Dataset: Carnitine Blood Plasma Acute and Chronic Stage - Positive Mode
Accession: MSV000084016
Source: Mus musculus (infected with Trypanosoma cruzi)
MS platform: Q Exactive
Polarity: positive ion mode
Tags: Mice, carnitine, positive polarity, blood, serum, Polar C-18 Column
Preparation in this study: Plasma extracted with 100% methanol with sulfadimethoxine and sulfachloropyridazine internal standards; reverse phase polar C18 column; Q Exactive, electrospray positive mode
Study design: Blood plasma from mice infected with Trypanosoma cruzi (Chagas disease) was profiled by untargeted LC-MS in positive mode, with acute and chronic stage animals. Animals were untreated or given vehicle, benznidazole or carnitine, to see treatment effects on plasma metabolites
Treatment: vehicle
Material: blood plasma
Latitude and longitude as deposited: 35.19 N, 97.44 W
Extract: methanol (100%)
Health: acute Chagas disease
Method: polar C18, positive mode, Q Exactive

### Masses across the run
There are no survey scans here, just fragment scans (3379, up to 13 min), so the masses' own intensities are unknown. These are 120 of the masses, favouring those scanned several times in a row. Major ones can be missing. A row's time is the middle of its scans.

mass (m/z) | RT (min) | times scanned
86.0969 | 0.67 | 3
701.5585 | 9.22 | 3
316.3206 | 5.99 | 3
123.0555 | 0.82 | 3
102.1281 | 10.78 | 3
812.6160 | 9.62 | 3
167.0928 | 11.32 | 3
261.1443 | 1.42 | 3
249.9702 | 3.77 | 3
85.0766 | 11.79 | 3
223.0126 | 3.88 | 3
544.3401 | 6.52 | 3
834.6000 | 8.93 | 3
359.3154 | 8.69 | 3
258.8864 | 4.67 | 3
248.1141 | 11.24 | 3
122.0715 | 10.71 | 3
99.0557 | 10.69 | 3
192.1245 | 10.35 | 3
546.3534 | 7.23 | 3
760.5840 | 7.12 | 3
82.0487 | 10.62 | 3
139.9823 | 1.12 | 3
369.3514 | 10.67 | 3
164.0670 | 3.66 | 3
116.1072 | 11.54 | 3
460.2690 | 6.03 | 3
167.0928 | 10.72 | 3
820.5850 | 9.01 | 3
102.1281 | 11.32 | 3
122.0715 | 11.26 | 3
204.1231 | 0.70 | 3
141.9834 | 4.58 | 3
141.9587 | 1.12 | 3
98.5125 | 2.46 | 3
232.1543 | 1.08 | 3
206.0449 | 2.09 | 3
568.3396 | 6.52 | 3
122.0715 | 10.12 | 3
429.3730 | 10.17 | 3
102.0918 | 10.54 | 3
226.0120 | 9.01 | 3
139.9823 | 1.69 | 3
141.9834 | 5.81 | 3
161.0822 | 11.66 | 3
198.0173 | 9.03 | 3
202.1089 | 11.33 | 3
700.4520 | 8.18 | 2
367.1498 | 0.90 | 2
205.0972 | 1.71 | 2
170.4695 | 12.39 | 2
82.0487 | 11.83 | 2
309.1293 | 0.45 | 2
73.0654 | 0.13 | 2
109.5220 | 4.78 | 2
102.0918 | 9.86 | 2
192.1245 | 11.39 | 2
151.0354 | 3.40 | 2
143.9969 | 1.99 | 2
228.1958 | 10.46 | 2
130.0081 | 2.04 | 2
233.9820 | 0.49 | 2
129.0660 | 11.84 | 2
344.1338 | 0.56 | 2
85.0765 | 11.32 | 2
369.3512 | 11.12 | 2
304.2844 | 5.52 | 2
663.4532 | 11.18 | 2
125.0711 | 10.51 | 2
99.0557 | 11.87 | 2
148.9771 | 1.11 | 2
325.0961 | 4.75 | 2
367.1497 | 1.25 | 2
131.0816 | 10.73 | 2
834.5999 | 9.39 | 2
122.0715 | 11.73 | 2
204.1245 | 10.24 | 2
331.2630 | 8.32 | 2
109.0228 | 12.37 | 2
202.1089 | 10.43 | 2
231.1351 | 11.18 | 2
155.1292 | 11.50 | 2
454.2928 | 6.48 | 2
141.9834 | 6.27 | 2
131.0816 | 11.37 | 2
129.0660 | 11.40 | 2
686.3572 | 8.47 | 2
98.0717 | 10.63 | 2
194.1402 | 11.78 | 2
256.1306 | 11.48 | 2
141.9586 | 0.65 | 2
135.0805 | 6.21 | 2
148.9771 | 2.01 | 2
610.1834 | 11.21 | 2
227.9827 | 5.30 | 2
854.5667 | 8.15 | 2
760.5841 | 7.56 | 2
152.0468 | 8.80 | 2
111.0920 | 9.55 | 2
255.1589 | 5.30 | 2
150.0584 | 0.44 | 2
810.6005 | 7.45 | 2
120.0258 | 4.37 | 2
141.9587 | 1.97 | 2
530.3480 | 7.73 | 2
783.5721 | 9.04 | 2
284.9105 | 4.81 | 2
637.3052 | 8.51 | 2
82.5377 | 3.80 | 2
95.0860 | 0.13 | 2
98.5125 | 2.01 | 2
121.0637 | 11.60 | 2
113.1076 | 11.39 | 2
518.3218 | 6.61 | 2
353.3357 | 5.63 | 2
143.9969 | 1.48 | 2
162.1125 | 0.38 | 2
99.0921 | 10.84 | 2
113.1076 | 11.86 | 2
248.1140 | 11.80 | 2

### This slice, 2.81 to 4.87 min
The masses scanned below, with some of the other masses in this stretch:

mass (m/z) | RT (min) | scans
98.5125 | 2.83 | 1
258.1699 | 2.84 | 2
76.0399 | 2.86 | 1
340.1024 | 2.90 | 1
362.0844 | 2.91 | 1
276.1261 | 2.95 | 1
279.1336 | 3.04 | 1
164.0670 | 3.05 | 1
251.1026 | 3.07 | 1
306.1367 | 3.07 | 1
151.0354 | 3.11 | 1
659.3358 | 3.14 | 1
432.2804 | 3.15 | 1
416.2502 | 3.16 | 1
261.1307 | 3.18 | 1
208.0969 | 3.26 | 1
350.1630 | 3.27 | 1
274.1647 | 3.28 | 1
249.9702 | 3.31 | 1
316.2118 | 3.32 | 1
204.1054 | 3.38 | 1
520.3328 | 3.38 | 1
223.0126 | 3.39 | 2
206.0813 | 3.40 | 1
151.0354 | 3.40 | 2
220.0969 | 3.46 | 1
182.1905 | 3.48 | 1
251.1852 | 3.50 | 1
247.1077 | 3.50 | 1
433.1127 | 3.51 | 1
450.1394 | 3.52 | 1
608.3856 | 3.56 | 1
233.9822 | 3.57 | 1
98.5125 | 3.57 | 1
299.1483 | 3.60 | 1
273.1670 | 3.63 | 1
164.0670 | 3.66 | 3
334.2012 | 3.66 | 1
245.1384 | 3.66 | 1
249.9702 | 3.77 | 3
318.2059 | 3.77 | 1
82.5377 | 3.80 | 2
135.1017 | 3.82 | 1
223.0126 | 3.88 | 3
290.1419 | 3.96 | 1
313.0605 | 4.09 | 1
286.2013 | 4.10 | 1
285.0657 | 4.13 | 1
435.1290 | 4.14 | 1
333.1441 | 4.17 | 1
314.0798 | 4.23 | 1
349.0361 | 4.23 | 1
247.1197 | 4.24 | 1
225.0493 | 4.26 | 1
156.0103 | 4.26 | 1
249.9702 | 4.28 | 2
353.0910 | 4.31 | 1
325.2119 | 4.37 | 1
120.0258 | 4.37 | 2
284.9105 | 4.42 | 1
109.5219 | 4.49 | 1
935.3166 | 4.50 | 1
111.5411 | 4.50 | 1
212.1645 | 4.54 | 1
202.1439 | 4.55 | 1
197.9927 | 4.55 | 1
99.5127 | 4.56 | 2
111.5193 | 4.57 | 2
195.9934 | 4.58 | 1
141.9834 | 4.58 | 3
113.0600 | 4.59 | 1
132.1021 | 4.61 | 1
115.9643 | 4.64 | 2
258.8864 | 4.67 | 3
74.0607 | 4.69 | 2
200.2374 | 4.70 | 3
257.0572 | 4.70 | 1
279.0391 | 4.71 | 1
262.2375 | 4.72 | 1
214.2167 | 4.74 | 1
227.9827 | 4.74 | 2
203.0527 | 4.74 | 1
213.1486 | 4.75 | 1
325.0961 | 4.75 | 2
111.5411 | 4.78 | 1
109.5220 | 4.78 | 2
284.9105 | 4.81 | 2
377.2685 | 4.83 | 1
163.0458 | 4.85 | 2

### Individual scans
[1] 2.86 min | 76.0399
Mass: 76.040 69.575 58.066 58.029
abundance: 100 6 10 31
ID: Ion formula probably C2H6NO2+.
Possible structures for C2H5NO2 [M+H]+ (probability): Glycine, NCC(=O)O (0.18) | 2-hydroxyacetamide, NC(=O)CO (0.10) | 2-aminooxiran-2-ol, NC1(O)CO1 (0.05) | 3-aminooxiran-2-ol, NC1OC1O (0.04) | Acetohydroxamic acid, CC(=O)NO (0.04) | something else (0.59)
Annotated peaks: 58.029 C2H4NO+ | 76.040 C2H6NO2+ precursor

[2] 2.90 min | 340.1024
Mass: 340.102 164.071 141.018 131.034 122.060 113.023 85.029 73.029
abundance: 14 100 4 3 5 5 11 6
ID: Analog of Acetaminophen glucuronide (CC(=O)Nc1ccc(OC2OC(C(=O)O)C(O)C(O)C2O)cc1); mass difference +12.0000, +C. 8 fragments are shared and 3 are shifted. So [M+H]+ of C15H17NO8. The formula is firmer than the structure.
Annotated peaks: 73.029 C3H5O2+ | 85.029 C4H5O2+ | 113.023 C5H5O3+ | 122.060 C7H8NO+ | 141.018 C6H5O4+ | 164.071 C9H10NO2+ | 340.102 C15H18NO8+ precursor

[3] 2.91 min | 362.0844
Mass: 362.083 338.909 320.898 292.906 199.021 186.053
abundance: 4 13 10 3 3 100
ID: Appears at about the same time as scan 2, and the two masses fit one molecule, C15H17NO8, as [M+H]+ there and [M+Na]+ here. So this ion is probably C15H17NNaO8+.
Possible structures for C15H17NO8 [M+Na]+ (probability): 6-Hydroxy-5-methoxyindole glucuronide, COc1cc2cc[nH]c2cc1OC1OC(C(=O)O)C(O)C(O)C1O (0.07) | 5-Hydroxy-6-methoxyindole glucuronide, COc1cc2[nH]ccc2cc1OC1OC(C(=O)O)C(O)C(O)C1O (0.03) | something else (0.90)
Annotated peaks: 186.053 C9H9NNaO2+ | 362.083 C15H17NNaO8+ precursor

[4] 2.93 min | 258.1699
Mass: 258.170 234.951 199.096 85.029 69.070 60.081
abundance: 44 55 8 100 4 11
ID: Lipid: CAR 6:1 (C13H23NO4, [M+H]+).
Annotated peaks: 60.081 C3H10N+ | 85.029 C4H5O2+ | 199.096 C10H15O4+ | 258.170 C13H24NO4+ precursor

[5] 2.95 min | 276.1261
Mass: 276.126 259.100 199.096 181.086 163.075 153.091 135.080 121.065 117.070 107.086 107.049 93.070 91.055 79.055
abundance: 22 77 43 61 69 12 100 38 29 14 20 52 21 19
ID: The ion is C12H22NO4S+.
Annotated peaks: 79.055 C6H7+ | 91.055 C7H7+ | 93.070 C7H9+ | 107.049 C7H7O+ | 107.086 C8H11+ | 117.070 C9H9+ | 121.065 C8H9O+ | 135.080 C9H11O+ | 153.091 C9H13O2+ | 163.075 C10H11O2+ | 181.086 C10H13O3+ | 199.096 C10H15O4+ | 259.100 C12H19O4S+ | 276.126 C12H22NO4S+ precursor

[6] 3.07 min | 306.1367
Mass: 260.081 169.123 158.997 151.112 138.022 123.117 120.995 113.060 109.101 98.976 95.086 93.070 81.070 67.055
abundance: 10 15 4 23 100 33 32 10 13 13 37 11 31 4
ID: The ion is C13H24NO5S+.
Annotated peaks: 67.055 C5H7+ | 81.070 C6H9+ | 93.070 C7H9+ | 95.086 C7H11+ | 98.976 H3O4S+ | 109.101 C8H13+ | 113.060 C6H9O2+ | 120.995 C3H5O3S+ | 123.117 C9H15+ | 138.022 C3H8NO3S+ | 151.112 C10H15O+ | 169.123 C10H17O2+

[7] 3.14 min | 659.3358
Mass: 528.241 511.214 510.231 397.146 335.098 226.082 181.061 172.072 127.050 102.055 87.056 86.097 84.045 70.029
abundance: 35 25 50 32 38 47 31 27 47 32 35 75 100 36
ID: Ion C27H47N8O11+, likely [M+H]+ of C27H46N8O11; structure open. Class: Carboxylic acids and derivatives.
Annotated peaks: 70.029 C3H4NO+ | 84.045 C4H6NO+ | 86.097 C5H12N+ | 87.056 C3H7N2O+ | 102.055 C4H8NO2+ | 127.050 C5H7N2O2+ | 172.072 C6H10N3O3+ | 181.061 C8H9N2O3+ | 226.082 C9H12N3O4+ | 510.231 C21H32N7O8+ | 528.241 C21H34N7O9+

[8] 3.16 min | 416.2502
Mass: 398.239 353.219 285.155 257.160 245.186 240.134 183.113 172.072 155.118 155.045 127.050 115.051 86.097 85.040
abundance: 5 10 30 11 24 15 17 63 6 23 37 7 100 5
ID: Ion C18H34N5O6+, likely [M+H]+ of C18H33N5O6; structure open. Class: Polypeptides.
Annotated peaks: 85.040 C3H5N2O+ | 86.097 C5H12N+ | 115.051 C4H7N2O2+ | 127.050 C5H7N2O2+ | 155.045 C6H7N2O3+ | 155.118 C8H15N2O+ | 172.072 C6H10N3O3+ | 183.113 C9H15N2O2+ | 240.134 C11H18N3O3+ | 245.186 C12H25N2O3+ | 285.155 C12H21N4O4+ | 353.219 C17H29N4O4+ | 398.239 C18H32N5O5+

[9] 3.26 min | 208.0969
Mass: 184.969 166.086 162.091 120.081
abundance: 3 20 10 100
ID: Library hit: N-acetylphenylalanine; C11H13NO3; [M+H]+; CC(=O)NC(Cc1ccccc1)C(=O)O. Compound class: Carboxylic acids and derivatives.
Annotated peaks: 120.081 C8H10N+ phenylalanine immonium | 162.091 C10H12NO+ | 166.086 C9H12NO2+

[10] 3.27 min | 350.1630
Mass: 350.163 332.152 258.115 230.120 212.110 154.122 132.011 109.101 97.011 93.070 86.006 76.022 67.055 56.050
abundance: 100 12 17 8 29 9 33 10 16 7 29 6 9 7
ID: Ion C15H28NO6S+, likely [M+H]+ of C15H27NO6S; structure open. Class: Carboxylic acids and derivatives.
Possible structures for C15H27NO6S [M+H]+ (probability): O=C(CCCCCCCC1NC(C(=O)O)CS1)OCC(O)CO (in silico) (0.22) | something else (0.78)
Annotated peaks: 56.050 C3H6N+ | 67.055 C5H7+ | 76.022 C2H6NS+ | 86.006 C3H4NS+ | 93.070 C7H9+ | 97.011 C5H5S+ | 109.101 C8H13+ | 132.011 C4H6NO2S+ | 154.122 C9H16NO+ | 212.110 C11H18NOS+ | 332.152 C15H26NO5S+ | 350.163 C15H28NO6S+ precursor

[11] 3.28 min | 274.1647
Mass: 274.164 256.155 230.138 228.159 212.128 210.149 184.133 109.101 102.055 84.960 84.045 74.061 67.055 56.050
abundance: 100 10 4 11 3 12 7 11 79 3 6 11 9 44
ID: Ion C13H24NO5+, likely [M+H]+ of C13H23NO5; structure open. Class: Carboxylic acids and derivatives.
Annotated peaks: 56.050 C3H6N+ | 67.055 C5H7+ | 74.061 C3H8NO+ | 84.045 C4H6NO+ | 102.055 C4H8NO2+ | 109.101 C8H13+ | 210.149 C12H20NO2+ | 212.128 C11H18NO3+ | 228.159 C12H22NO3+ | 256.155 C13H22NO4+ | 274.164 C13H24NO5+ precursor

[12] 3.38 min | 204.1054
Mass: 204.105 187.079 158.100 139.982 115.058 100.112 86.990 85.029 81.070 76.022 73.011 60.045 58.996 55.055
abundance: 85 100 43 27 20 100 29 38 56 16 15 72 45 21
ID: Ion C9H18NO2S+, likely [M+H]+ of C9H17NO2S; structure open. Class: Carboxylic acids and derivatives.
Possible structures for C9H17NO2S [M+H]+ (probability): 2-pentyl-1,3-thiazolidine-4-carboxylic acid, CCCCCC1NC(C(=O)O)CS1 (0.50) | 2-pentan-2-yl-1,3-thiazolidine-4-carboxylic acid, CCCC(C)C1NC(C(=O)O)CS1 (0.06) | something else (0.44)
Annotated peaks: 55.055 C4H7+ | 58.996 C2H3S+ | 60.045 C2H6NO+ | 73.011 C3H5S+ | 76.022 C2H6NS+ | 81.070 C6H9+ | 85.029 C4H5O2+ | 86.990 C3H3OS+ | 100.112 C6H14N+ | 115.058 C6H11S+ | 158.100 C8H16NS+ | 187.079 C9H15O2S+ | 204.105 C9H18NO2S+ precursor

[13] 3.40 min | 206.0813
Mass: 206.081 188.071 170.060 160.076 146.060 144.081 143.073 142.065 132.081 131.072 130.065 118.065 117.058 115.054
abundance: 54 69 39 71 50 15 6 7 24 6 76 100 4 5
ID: Neutral formula C11H11NO3 ([M+H]+); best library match Indolelactic acid, SMILES O=C(O)C(O)Cc1c[nH]c2ccccc12. Belongs to Indoles and derivatives.
Annotated peaks: 115.054 C9H7+ | 118.065 C8H8N+ (piece *c1c[nH]c2ccccc12) | 130.065 C9H8N+ indolylmethyl (quinolinium) | 132.081 C9H10N+ (piece *Cc1c[nH]c2ccccc12) | 142.065 C10H8N+ | 144.081 C10H10N+ | 146.060 C9H8NO+ | 160.076 C10H10NO+ | 170.060 C11H8NO+ | 188.071 C11H10NO2+ | 206.081 C11H12NO3+ precursor

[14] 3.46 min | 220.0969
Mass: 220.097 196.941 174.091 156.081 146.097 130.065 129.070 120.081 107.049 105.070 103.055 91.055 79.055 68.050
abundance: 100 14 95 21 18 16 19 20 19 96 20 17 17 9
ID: The ion is C12H14NO3+. Class: Carboxylic acids and derivatives.
Annotated peaks: 68.050 C4H6N+ | 79.055 C6H7+ | 91.055 C7H7+ | 103.055 C8H7+ | 105.070 C8H9+ | 107.049 C7H7O+ | 120.081 C8H10N+ | 129.070 C10H9+ | 130.065 C9H8N+ | 146.097 C10H12N+ | 156.081 C11H10N+ | 174.091 C11H12NO+ | 220.097 C12H14NO3+ precursor

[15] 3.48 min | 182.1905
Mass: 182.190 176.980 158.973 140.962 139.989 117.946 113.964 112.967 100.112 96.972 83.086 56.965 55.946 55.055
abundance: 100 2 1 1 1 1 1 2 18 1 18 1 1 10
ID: The ion is C12H24N+. Class: Organonitrogen compounds.
Annotated peaks: 55.055 C4H7+ | 83.086 C6H11+ | 100.112 C6H14N+ | 182.190 C12H24N+ precursor

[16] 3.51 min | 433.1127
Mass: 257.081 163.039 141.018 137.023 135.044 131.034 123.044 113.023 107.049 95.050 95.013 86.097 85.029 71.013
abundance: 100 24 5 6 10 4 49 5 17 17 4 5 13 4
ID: The ion is C21H21O10+. Class: Isoflavonoids.
Annotated peaks: 71.013 C3H3O2+ | 85.029 C4H5O2+ | 95.013 C5H3O2+ | 95.050 C6H7O+ | 107.049 C7H7O+ | 113.023 C5H5O3+ | 123.044 C7H7O2+ | 131.034 C5H7O4+ | 135.044 C8H7O2+ | 137.023 C7H5O3+ | 141.018 C6H5O4+ | 163.039 C9H7O3+ | 257.081 C15H13O4+

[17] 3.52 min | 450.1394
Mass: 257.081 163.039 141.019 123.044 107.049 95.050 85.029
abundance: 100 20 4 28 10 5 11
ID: Ion C21H24NO10+, likely [M+NH4]+ of C21H20O10; structure open. Class: Isoflavonoids.
Possible structures for C21H20O10 [M+NH4]+ (probability): O=C1c2ccc(O)cc2OCC1c1ccc(OC2OC(C(=O)O)C(O)C(O)C2O)cc1 (in silico) (0.18) | Dihydrodaidzein 7-O-glucuronide, O=C1c2ccc(OC3OC(C(=O)O)C(O)C(O)C3O)cc2OCC1c1ccc(O)cc1 (0.11) | something else (0.71)
Annotated peaks: 85.029 C4H5O2+ | 95.050 C6H7O+ | 107.049 C7H7O+ | 123.044 C7H7O2+ | 163.039 C9H7O3+ | 257.081 C15H13O4+

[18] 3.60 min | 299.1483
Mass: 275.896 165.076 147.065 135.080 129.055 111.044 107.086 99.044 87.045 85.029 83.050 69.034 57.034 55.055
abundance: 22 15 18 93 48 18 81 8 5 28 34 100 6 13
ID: Ion C15H23O6+, likely [M+H]+ of C15H22O6; structure open.
Possible structures for C15H22O6 [M+H]+ (probability): Cc1ccc(C2OCC(O)C(C(O)C(O)CO)O2)cc1C (0.14) | Cc1ccc(C2OC(CO)C(O)C(C(O)CO)O2)cc1C (0.11) | Cc1ccc(C2OCC(O)C(C(O)C(O)CO)O2)c(C)c1 (0.05) | something else (0.70)
Annotated peaks: 55.055 C4H7+ | 57.034 C3H5O+ | 69.034 C4H5O+ | 83.050 C5H7O+ | 85.029 C4H5O2+ | 87.045 C4H7O2+ | 99.044 C5H7O2+ | 107.086 C8H11+ | 111.044 C6H7O2+ | 129.055 C6H9O3+ | 135.080 C9H11O+ | 147.065 C6H11O4+ | 165.076 C6H13O5+

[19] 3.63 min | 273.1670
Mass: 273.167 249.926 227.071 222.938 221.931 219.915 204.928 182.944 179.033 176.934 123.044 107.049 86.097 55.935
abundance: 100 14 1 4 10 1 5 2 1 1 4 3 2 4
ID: Reads as inorganic or metal-containing ion.

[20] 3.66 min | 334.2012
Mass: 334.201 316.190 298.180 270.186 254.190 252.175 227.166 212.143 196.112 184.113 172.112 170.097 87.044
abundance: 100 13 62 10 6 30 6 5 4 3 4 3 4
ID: Ion C19H28NO4+, likely [M+H]+ of C19H27NO4; structure open.
Annotated peaks: 87.044 C4H7O2+ | 170.097 C12H12N+ | 172.112 C12H14N+ | 184.113 C13H14N+ | 212.143 C15H18N+ | 252.175 C18H22N+ | 254.190 C18H24N+ | 270.186 C18H24NO+ | 298.180 C19H24NO2+ | 334.201 C19H28NO4+ precursor

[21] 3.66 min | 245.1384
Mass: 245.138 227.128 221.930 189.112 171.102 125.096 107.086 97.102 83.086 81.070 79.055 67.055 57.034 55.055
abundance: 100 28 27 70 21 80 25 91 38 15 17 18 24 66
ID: The ion is C12H21O5+.
Annotated peaks: 55.055 C4H7+ | 57.034 C3H5O+ | 67.055 C5H7+ | 79.055 C6H7+ | 81.070 C6H9+ | 83.086 C6H11+ | 97.102 C7H13+ | 107.086 C8H11+ | 125.096 C8H13O+ | 171.102 C9H15O3+ | 189.112 C9H17O4+ | 227.128 C12H19O4+ | 245.138 C12H21O5+ precursor

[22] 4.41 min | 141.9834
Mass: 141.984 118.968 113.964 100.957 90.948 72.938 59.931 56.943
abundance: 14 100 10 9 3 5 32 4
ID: Reads as inorganic or metal-containing ion.

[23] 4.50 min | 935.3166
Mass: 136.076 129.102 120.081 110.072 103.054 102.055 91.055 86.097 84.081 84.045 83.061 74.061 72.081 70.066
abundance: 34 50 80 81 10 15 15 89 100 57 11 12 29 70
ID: Fragments with one fitting formula: 120.081 C8H10N+, 110.072 C5H8N3+, 103.054 C8H7+, 102.055 C4H8NO2+, 91.055 C7H7+, 86.097 C5H12N+, 84.081 C5H10N+, 84.045 C4H6NO+, 83.061 C4H7N2+, 74.061 C3H8NO+, 72.081 C4H10N+, 70.066 C4H8N+. Often a marker: 120.081 (phenylalanine immonium), 110.072 (histidine immonium), 86.097 (leucine or isoleucine immonium); isomers are possible.

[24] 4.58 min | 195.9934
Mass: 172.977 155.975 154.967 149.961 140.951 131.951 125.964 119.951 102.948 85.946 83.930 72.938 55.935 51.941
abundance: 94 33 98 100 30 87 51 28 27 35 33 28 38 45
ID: Reads as inorganic or metal-containing ion.

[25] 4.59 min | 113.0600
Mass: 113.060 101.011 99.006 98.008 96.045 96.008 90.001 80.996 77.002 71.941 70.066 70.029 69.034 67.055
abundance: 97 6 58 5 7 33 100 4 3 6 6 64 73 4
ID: The ion is C6H9O2+. This scan alone may not settle the call.

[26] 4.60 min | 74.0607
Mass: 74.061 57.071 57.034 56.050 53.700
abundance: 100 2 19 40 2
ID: Ion formula probably C3H8NO+.
Possible structures for C3H7NO [M+H]+ (probability): 2-aminoprop-2-en-1-ol, C=C(N)CO (0.15) | N-Methylacetamide, CNC(C)=O (0.11) | Propanamide, CCC(N)=O (0.09) | 3-aminoprop-2-en-1-ol, NC=CCO (0.08) | Aminoacetone, CC(=O)CN (0.07) | something else (0.50)
Annotated peaks: 56.050 C3H6N+ | 57.034 C3H5O+ | 74.061 C3H8NO+ precursor

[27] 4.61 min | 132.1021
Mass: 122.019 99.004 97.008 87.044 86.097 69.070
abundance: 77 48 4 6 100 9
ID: Ion C6H14NO2+, likely [M+H]+ of C6H13NO2; structure open. Much of the strong signal is not assigned to this ion.

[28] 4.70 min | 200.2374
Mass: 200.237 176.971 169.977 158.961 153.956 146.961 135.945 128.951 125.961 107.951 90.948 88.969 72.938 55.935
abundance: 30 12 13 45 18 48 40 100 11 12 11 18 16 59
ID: Ion formula probably C13H30N+. This spectrum alone may not be enough to confirm it. Much of the strong signal is not assigned to this ion.

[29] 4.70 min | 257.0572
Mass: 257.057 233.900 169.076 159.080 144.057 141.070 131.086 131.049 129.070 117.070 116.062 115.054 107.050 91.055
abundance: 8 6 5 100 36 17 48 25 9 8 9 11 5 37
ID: Ion formula probably C11H14O5P+.
Annotated peaks: 91.055 C7H7+ | 107.050 C7H7O+ | 115.054 C9H7+ | 117.070 C9H9+ | 129.070 C10H9+ | 131.049 C9H7O+ | 131.086 C10H11+ | 141.070 C11H9+ | 144.057 C10H8O+• | 159.080 C11H11O+ | 257.057 C11H14O5P+ precursor

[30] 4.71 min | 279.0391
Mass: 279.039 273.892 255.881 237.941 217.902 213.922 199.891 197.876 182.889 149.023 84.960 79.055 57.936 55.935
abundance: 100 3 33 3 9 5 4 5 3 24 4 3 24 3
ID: Reads as inorganic or metal-containing ion.

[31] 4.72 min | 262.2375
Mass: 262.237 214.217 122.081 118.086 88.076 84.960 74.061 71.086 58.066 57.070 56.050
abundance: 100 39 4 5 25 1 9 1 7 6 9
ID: Tentatively N,N-bis(2-hydroxyethyl)decan-1-amine oxide, CCCCCCCCCC[N+]([O-])(CCO)CCO or a related isomer (C14H31NO3, [M+H]+).
Annotated peaks: 56.050 C3H6N+ | 57.070 C4H9+ | 58.066 C3H8N+ | 74.061 C3H8NO+ | 88.076 C4H10NO+ | 118.086 C5H12NO2+ | 122.081 C4H12NO3+ | 214.217 C13H28NO+ | 262.237 C14H32NO3+ precursor

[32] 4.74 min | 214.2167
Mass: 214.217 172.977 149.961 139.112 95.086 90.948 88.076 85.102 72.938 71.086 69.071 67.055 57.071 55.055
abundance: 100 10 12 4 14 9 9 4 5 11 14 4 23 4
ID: Ion C13H28NO+, likely [M+H]+ of C13H27NO; structure open.
Possible structures for C13H27NO [M+H]+ (probability): N-methyldodecanamide, CCCCCCCCCCCC(=O)NC (0.11) | Tridecanamide, CCCCCCCCCCCCC(N)=O (0.08) | N,N-dimethylundecanamide, CCCCCCCCCCC(=O)N(C)C (0.04) | something else (0.77)
Annotated peaks: 55.055 C4H7+ | 57.071 C4H9+ | 67.055 C5H7+ | 69.071 C5H9+ | 71.086 C5H11+ | 85.102 C6H13+ | 88.076 C4H10NO+ | 95.086 C7H11+ | 214.217 C13H28NO+ precursor

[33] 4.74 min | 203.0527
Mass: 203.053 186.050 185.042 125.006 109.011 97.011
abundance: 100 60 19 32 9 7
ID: [M+H]+ of C12H10OS; best candidate, uncertain: Diphenylsulfoxide, [O-][S+](c1ccccc1)c1ccccc1. Class: Benzene and substituted derivatives.
Possible structures for C12H10OS [M+H]+ (probability): Diphenylsulfoxide, [O-][S+](c1ccccc1)c1ccccc1 (0.66) | something else (0.34)
Annotated peaks: 97.011 C5H5S+ | 109.011 C6H5S+ | 125.006 C6H5OS+ | 185.042 C12H9S+ | 186.050 C12H10S+• | 203.053 C12H11OS+ precursor

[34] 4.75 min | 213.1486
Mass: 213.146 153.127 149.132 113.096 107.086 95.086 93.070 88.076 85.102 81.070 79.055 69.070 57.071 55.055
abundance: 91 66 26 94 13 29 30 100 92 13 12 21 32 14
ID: Neutral losses: C2H4O2 to 153.127, CH2O2 + H2O to 149.132. Fragments with one fitting formula: 149.132 C11H17+, 113.096 C7H13O+, 107.086 C8H11+, 95.086 C7H11+, 93.070 C7H9+, 85.102 C6H13+, 81.070 C6H9+, 79.055 C6H7+, 69.070 C5H9+, 57.071 C4H9+, 55.055 C4H7+.

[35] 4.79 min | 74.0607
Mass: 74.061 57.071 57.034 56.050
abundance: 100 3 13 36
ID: Ion formula probably C3H8NO+.
Possible structures for C3H7NO [M+H]+ (probability): 2-aminoprop-2-en-1-ol, C=C(N)CO (0.15) | N-Methylacetamide, CNC(C)=O (0.11) | Propanamide, CCC(N)=O (0.09) | 3-aminoprop-2-en-1-ol, NC=CCO (0.08) | Aminoacetone, CC(=O)CN (0.07) | something else (0.50)
Annotated peaks: 56.050 C3H6N+ | 57.034 C3H5O+ | 74.061 C3H8NO+ precursor

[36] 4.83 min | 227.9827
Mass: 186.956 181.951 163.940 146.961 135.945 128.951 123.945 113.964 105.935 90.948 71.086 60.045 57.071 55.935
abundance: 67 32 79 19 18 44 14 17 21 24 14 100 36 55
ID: Reads as inorganic or metal-containing ion.

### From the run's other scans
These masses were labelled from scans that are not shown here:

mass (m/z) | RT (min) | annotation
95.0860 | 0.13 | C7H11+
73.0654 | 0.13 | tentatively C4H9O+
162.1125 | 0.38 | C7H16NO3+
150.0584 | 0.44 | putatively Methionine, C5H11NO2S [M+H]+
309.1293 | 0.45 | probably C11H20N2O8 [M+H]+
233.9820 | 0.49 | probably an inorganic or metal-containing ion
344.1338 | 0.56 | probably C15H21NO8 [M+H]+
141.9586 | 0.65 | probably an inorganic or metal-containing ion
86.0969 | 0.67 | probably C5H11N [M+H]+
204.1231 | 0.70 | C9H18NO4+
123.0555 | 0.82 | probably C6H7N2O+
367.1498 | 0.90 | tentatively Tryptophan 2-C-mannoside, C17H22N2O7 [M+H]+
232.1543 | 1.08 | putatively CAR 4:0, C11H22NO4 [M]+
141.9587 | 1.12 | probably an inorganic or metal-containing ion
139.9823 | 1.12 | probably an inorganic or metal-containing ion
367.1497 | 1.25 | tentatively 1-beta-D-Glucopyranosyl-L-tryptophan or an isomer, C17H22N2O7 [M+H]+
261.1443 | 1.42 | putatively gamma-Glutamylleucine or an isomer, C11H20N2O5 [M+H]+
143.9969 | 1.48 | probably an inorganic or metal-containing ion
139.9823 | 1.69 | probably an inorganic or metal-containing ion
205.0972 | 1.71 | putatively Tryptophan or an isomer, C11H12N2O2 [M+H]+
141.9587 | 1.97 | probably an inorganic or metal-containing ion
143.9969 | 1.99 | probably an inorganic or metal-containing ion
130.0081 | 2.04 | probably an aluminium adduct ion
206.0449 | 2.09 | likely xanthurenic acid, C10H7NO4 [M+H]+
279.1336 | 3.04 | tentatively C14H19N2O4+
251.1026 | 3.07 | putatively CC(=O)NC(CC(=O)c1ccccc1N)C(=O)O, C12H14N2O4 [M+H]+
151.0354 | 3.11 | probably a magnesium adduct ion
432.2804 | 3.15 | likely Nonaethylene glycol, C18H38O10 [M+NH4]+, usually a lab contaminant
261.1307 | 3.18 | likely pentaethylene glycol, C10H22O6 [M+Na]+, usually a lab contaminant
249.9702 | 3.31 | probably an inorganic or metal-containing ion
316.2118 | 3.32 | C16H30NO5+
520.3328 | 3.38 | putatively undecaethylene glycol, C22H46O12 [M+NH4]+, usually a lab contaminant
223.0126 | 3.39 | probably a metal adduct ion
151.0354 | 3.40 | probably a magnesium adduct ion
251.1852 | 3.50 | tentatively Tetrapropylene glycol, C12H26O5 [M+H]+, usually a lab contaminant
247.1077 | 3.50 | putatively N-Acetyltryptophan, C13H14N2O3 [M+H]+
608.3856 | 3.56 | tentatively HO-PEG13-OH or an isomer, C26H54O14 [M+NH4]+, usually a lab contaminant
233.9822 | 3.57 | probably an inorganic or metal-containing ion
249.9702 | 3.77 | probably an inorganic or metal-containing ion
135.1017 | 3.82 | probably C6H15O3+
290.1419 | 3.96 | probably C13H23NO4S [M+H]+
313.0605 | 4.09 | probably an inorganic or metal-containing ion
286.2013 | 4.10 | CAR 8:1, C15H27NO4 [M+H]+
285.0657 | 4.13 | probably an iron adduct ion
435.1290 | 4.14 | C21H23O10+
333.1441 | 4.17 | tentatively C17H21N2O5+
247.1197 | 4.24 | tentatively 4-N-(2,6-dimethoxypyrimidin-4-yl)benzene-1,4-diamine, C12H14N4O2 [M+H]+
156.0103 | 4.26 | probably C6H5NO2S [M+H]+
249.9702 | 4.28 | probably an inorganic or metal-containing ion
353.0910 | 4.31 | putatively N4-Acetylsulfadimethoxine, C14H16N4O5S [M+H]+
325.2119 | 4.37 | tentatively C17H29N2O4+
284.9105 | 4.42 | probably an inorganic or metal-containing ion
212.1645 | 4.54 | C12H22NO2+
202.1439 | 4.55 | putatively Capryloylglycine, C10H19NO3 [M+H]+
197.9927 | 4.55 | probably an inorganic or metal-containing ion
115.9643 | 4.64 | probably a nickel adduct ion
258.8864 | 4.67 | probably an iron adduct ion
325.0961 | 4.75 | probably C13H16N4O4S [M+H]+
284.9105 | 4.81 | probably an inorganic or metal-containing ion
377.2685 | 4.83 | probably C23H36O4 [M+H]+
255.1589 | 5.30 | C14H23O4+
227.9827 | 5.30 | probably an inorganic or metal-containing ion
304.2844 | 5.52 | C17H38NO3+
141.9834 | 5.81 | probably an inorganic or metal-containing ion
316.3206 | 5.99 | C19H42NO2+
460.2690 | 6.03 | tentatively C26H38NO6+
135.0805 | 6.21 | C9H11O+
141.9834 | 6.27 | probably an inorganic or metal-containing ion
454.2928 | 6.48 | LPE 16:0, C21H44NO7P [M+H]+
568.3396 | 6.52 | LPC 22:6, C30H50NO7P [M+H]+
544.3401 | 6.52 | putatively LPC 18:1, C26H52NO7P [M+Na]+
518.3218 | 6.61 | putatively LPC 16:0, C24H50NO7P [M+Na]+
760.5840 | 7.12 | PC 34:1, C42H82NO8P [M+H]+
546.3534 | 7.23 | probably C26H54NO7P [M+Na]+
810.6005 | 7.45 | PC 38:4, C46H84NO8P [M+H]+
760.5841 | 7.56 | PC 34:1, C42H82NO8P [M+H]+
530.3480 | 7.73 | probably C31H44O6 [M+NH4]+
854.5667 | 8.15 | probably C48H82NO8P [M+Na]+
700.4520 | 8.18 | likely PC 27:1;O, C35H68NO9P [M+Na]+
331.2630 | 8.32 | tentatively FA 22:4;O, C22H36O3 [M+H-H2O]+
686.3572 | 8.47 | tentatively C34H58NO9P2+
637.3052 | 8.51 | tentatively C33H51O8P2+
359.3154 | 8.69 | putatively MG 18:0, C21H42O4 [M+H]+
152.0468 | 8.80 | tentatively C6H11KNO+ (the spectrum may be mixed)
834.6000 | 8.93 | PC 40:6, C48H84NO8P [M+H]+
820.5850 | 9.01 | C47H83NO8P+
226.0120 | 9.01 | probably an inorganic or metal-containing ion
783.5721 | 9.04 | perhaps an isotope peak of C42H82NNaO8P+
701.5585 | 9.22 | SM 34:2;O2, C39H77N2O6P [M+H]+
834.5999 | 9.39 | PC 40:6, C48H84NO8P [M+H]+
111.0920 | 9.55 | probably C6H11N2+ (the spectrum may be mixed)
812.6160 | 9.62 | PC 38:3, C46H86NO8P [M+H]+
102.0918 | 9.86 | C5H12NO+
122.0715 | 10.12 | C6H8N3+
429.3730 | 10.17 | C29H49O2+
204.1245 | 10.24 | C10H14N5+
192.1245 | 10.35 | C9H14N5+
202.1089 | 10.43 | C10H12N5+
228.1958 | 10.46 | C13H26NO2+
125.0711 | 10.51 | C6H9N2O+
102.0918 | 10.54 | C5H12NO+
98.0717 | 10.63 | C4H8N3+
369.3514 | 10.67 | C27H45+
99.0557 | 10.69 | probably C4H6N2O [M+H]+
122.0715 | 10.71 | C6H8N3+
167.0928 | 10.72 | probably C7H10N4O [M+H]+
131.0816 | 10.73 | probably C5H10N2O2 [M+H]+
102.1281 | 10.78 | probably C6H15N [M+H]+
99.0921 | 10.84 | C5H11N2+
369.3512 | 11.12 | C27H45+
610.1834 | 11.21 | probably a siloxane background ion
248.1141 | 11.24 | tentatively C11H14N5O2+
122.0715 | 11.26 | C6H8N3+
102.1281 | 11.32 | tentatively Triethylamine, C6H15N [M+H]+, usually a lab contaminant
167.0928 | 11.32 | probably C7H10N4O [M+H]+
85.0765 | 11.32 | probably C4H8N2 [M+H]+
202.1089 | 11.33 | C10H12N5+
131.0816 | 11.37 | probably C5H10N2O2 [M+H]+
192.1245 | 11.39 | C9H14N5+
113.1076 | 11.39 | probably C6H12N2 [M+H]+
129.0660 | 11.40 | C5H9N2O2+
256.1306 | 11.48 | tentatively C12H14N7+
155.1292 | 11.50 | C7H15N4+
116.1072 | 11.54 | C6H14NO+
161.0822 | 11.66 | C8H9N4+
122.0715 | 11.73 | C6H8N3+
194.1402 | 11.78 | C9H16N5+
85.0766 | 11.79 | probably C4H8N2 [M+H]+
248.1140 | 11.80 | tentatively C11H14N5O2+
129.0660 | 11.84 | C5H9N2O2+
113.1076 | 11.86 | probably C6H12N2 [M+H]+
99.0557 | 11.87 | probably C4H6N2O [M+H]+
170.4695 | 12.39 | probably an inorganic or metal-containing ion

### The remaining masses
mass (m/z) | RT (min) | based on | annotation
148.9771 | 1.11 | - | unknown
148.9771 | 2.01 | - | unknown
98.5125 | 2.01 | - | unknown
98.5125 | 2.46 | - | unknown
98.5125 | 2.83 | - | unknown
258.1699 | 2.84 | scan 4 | CAR 6:1, C13H23NO4 [M+H]+
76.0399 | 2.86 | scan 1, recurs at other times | tentatively C2H6NO2+ (perhaps background, or a peak's tail)
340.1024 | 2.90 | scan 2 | probably C15H17NO8 [M+H]+
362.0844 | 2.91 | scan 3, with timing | probably [M+Na]+ of the molecule that gives 340.1024 (C15H17NO8)
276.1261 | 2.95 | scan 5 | C12H22NO4S+
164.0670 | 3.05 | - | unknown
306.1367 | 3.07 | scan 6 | C13H24NO5S+
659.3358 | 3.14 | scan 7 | probably C27H46N8O11 [M+H]+
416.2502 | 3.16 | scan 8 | probably C18H33N5O6 [M+H]+
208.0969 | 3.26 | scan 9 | putatively N-acetylphenylalanine, C11H13NO3 [M+H]+
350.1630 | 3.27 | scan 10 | probably C15H27NO6S [M+H]+
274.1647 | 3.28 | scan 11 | probably C13H23NO5 [M+H]+
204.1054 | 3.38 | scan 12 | probably C9H17NO2S [M+H]+
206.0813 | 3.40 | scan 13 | putatively Indolelactic acid, C11H11NO3 [M+H]+
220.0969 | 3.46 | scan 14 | C12H14NO3+
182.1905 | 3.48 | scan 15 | C12H24N+
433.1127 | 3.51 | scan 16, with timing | probably [M+H]+ of the molecule that gives 450.1394 (C21H20O10)
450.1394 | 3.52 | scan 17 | probably C21H20O10 [M+NH4]+
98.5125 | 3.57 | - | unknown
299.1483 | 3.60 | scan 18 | probably C15H22O6 [M+H]+
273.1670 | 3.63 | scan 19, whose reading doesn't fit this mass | unknown
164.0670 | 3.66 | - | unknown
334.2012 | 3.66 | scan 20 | probably C19H27NO4 [M+H]+
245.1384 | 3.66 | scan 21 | C12H21O5+
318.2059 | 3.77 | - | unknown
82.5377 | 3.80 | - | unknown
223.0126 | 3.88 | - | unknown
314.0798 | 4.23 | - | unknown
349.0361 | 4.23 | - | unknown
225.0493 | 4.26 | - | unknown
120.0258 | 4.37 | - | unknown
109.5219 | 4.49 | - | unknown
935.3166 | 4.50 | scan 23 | unknown
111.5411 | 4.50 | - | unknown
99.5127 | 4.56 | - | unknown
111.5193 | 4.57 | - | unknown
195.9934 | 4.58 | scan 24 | probably an inorganic or metal-containing ion
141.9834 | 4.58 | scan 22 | probably an inorganic or metal-containing ion
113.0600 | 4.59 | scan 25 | probably C6H9O2+
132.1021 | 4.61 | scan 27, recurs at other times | probably C6H13NO2 [M+H]+ (the spectrum may be mixed) (perhaps background, or a peak's tail)
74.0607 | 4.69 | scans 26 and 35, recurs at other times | tentatively C3H8NO+ (perhaps background, or a peak's tail)
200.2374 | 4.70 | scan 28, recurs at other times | tentatively C13H30N+ (the spectrum may be mixed) (perhaps background, or a peak's tail)
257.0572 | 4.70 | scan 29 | tentatively C11H14O5P+
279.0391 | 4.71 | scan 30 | probably an inorganic or metal-containing ion
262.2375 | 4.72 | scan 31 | tentatively N,N-bis(2-hydroxyethyl)decan-1-amine oxide or an isomer, C14H31NO3 [M+H]+, usually a lab contaminant
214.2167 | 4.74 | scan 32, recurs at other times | probably C13H27NO [M+H]+ (perhaps background, or a peak's tail)
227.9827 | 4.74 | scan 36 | probably an inorganic or metal-containing ion
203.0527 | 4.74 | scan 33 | tentatively Diphenylsulfoxide, C12H10OS [M+H]+, usually a lab contaminant
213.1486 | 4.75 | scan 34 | unknown
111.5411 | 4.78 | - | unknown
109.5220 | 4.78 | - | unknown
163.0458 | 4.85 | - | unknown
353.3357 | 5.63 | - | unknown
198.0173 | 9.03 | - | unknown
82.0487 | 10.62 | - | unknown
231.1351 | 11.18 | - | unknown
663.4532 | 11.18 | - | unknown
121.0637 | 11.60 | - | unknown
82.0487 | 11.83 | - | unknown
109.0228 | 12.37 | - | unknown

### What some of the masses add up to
- At 2.90 min, 2 masses probably come from one molecule, C15H17NO8: 340.1024 [M+H]+ and 362.0844 [M+Na]+.
- At 3.52 min, 2 masses probably come from one molecule, C21H20O10: 450.1394 [M+NH4]+ and 433.1127 [M+H]+.